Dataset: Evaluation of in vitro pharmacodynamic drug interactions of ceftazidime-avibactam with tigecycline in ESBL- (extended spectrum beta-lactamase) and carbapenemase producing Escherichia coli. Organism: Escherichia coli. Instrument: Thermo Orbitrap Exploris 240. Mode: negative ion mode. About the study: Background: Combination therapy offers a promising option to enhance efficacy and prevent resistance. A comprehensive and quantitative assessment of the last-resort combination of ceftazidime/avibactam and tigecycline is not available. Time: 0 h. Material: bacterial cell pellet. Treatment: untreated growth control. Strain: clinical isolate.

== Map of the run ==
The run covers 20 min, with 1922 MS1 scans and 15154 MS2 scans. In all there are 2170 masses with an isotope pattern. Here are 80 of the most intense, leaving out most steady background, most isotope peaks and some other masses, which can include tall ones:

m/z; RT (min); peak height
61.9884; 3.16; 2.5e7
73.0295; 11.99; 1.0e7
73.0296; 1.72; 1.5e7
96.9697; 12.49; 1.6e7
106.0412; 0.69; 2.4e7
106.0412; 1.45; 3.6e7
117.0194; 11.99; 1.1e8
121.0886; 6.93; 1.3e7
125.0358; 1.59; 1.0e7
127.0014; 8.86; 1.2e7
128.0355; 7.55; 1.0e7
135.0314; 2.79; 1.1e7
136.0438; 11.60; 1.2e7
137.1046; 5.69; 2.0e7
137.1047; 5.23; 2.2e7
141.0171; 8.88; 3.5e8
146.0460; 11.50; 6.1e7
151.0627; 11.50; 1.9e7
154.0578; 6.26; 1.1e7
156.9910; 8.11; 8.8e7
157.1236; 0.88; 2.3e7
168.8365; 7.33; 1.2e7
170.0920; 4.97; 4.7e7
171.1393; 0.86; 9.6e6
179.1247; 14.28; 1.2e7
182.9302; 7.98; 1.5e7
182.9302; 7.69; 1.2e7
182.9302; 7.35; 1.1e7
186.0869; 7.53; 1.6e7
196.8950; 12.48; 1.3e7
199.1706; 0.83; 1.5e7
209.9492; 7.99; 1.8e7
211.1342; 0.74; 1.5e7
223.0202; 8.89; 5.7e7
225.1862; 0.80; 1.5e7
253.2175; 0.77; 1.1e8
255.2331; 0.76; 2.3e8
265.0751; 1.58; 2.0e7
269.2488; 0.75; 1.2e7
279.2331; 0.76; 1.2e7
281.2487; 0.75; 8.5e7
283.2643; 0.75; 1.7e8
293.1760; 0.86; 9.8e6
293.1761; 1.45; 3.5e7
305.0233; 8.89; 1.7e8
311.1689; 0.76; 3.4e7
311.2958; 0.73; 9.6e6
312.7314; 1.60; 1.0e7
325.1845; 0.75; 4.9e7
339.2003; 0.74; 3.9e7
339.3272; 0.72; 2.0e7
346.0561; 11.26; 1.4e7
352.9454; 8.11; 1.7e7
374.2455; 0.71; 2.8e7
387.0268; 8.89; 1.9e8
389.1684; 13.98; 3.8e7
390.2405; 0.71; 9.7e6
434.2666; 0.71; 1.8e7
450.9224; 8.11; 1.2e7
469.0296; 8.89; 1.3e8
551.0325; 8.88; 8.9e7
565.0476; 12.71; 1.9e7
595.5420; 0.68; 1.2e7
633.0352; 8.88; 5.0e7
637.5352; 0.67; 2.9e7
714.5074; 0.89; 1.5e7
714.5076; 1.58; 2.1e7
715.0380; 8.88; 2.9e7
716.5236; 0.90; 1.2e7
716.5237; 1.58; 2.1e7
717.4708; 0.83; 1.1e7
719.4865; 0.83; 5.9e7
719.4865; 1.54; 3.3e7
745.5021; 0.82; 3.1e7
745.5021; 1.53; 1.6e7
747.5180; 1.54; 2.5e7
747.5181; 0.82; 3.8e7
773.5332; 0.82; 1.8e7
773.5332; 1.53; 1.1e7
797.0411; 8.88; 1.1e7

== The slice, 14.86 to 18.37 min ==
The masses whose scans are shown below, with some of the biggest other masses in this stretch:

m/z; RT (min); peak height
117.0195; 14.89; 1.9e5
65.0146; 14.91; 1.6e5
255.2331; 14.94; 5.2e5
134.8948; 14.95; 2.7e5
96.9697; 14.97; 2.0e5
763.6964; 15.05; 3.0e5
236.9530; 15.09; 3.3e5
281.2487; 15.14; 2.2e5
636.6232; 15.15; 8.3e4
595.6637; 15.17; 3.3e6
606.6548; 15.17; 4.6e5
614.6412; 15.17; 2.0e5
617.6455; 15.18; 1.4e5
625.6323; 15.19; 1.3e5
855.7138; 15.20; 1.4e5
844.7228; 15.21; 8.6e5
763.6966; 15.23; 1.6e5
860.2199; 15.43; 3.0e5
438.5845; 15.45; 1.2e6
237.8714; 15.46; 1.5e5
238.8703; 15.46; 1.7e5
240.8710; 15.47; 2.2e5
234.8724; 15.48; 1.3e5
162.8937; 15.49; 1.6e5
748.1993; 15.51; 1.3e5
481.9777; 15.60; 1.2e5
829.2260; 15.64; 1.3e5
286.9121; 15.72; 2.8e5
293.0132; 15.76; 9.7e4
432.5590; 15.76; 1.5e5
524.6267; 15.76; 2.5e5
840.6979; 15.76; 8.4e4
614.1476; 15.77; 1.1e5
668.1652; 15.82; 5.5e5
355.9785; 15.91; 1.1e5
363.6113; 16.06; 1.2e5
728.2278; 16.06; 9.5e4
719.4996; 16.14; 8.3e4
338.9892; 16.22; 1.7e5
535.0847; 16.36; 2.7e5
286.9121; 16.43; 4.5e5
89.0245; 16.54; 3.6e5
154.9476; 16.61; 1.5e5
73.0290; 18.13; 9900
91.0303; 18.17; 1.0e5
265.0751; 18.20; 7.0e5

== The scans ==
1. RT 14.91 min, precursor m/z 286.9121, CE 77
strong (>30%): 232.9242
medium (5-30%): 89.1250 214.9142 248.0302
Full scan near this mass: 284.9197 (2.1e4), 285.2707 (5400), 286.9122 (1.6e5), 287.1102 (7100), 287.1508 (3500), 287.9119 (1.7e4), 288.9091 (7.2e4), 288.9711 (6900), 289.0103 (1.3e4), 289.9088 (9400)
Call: Likely inorganic or metal-containing ion.

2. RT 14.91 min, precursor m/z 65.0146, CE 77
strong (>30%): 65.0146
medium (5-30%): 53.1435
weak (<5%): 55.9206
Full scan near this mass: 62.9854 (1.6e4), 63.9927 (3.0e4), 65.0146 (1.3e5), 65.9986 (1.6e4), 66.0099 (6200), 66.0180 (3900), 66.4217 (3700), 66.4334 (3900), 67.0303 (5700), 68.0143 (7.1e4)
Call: The ion is C3HN2-. A better scan would help confirm this.

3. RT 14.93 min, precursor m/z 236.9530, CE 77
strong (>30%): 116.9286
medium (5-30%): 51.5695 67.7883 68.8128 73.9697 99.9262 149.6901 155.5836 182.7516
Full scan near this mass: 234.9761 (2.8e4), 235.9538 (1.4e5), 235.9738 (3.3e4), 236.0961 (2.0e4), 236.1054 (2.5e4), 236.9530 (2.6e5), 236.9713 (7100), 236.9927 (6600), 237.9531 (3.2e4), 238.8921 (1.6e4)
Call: Likely inorganic or metal-containing ion. A better scan would help confirm this.

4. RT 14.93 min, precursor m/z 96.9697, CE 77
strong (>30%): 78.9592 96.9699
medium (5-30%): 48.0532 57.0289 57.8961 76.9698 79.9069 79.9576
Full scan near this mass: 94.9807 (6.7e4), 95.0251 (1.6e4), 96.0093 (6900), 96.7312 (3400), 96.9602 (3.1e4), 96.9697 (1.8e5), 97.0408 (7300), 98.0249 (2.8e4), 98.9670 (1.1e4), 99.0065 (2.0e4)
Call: Best ion formula, uncertain: CH2ClO3-. A better scan would help confirm this.
Possible structures for CH3ClO3 [M-H]- (probability): chloromethanetriol, OC(O)(O)Cl, p=21% | not listed, p=79%

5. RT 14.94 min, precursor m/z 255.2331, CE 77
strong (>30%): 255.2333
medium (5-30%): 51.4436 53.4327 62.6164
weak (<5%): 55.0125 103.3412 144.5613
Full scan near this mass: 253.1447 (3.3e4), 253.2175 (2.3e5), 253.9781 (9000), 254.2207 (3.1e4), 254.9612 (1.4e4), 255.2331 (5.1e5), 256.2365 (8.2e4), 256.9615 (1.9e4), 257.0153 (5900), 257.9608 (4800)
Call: The ion is C16H31O2-. A better scan would help confirm this.

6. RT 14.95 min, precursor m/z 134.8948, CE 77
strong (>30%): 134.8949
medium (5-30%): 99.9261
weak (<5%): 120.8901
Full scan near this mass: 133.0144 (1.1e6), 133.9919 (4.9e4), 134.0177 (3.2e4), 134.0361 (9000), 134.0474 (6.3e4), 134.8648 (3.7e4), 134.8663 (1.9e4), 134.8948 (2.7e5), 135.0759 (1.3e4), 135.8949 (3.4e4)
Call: Likely inorganic or metal-containing ion. A better scan would help confirm this.

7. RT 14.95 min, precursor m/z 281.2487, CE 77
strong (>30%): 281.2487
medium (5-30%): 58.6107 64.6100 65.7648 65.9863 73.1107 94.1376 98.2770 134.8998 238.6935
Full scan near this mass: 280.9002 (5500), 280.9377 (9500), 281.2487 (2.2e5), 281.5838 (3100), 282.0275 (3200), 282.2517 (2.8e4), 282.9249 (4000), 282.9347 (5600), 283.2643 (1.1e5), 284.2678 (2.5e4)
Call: The ion is C18H33O2-. A better scan would help confirm this.

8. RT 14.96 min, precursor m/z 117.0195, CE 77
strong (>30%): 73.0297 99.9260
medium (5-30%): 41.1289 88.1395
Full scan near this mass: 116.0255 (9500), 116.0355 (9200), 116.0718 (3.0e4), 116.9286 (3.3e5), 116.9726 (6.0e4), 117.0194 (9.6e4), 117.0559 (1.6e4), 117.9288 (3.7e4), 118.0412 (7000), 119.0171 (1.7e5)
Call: The ion is C4H5O4-. The spectrum may be mixed.

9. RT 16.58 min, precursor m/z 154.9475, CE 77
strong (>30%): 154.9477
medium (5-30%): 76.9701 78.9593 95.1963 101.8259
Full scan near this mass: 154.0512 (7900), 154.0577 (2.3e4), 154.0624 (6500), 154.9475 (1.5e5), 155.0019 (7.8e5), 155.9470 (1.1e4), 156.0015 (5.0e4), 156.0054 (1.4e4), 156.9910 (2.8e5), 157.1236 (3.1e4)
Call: The ion is C2H3O4S2-. A better scan would help confirm this. The spectrum may be mixed.

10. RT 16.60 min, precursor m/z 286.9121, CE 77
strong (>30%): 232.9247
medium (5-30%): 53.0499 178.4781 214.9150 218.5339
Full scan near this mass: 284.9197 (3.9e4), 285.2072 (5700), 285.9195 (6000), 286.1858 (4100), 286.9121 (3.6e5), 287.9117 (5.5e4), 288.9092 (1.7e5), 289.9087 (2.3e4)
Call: Likely inorganic or metal-containing ion. A better scan would help confirm this.

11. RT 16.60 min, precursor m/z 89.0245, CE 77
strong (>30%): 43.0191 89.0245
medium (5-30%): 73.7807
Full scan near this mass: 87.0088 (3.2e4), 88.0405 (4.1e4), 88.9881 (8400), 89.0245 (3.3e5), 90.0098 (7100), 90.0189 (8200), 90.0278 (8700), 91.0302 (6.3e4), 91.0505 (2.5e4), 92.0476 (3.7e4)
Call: The ion is C3H5O3-. A better scan would help confirm this.

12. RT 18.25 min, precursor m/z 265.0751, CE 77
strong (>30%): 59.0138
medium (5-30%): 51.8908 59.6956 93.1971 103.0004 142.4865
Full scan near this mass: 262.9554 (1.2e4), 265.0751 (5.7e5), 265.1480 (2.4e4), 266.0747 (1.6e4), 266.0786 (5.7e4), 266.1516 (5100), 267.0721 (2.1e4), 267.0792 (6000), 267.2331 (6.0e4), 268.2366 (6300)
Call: The ion is C10H17O6S-. A better scan would help confirm this.

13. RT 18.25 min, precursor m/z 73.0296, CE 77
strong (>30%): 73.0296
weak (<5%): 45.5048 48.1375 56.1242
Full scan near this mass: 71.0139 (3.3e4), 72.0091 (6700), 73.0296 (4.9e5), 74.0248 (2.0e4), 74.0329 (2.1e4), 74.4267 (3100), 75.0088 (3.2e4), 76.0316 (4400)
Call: The ion is C3H5O2-. A better scan would help confirm this.

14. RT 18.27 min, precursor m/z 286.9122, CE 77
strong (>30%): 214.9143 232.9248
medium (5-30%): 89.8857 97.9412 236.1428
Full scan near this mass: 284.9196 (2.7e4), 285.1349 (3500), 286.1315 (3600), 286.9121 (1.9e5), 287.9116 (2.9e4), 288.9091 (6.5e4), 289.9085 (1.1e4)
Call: Likely inorganic or metal-containing ion.

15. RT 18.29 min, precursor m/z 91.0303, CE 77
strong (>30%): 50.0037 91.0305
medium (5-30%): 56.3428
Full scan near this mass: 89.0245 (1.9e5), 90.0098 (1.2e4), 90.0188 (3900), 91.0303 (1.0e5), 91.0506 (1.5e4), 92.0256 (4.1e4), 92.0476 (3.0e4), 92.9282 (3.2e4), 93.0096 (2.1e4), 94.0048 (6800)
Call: C5H3N2-; most likely C5H4N2 as [M-H]-. No structure assigned. A better scan would help confirm this.
Possible structures for C5H4N2 [M-H]- (probability): Pyrrole-2-carbonitrile, N#Cc1ccc[nH]1, p=16% | 1H-pyrrole-3-carbonitrile, N#Cc1cc[nH]c1, p=7% | not listed, p=77%

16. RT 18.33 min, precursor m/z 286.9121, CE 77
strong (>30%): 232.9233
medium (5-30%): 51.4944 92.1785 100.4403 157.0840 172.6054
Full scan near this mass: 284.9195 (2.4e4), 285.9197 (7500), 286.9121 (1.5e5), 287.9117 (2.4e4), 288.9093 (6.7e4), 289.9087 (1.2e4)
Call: Likely inorganic or metal-containing ion. A better scan would help confirm this.

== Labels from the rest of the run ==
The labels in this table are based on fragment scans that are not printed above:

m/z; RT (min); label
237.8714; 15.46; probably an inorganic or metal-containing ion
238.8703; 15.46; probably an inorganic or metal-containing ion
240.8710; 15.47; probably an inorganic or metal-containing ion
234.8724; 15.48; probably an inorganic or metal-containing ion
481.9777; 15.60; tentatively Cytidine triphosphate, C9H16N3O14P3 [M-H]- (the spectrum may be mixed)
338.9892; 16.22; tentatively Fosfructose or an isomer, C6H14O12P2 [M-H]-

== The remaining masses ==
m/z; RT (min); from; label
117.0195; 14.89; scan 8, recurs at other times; probably C4H5O4- (the spectrum may be mixed) (perhaps background, or a peak's tail)
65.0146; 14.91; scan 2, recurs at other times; probably C3HN2- (perhaps background, or a peak's tail)
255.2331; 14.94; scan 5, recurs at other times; probably C16H31O2- (perhaps background, or a peak's tail)
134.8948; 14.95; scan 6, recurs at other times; probably an inorganic or metal-containing ion (perhaps background, or a peak's tail)
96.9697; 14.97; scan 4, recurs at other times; tentatively CH2ClO3- (perhaps background, or a peak's tail)
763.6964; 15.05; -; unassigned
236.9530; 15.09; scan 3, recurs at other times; probably an inorganic or metal-containing ion (perhaps background, or a peak's tail)
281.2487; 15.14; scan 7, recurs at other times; probably C18H33O2- (perhaps background, or a peak's tail)
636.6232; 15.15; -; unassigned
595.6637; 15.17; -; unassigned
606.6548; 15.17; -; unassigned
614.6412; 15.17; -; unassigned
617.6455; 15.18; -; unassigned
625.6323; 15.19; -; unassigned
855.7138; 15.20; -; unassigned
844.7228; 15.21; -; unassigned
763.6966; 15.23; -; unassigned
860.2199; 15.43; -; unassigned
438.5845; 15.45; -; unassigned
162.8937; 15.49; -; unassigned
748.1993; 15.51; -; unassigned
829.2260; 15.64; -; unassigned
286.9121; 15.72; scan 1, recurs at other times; probably an inorganic or metal-containing ion (perhaps background, or a peak's tail)
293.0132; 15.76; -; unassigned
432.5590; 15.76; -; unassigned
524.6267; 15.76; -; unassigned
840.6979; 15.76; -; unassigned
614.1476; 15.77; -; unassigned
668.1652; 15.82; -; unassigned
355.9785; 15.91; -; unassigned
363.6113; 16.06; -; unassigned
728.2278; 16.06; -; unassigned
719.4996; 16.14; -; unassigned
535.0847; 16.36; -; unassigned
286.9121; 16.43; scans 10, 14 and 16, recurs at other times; probably an inorganic or metal-containing ion (perhaps background, or a peak's tail)
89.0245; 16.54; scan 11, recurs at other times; probably C3H5O3- (perhaps background, or a peak's tail)
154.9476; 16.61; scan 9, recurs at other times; probably C2H3O4S2- (the spectrum may be mixed) (perhaps background, or a peak's tail)
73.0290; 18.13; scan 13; probably C3H5O2-
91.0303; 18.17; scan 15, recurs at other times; probably C5H4N2 [M-H]- (perhaps background, or a peak's tail)
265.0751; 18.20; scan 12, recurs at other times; probably C10H17O6S- (perhaps background, or a peak's tail)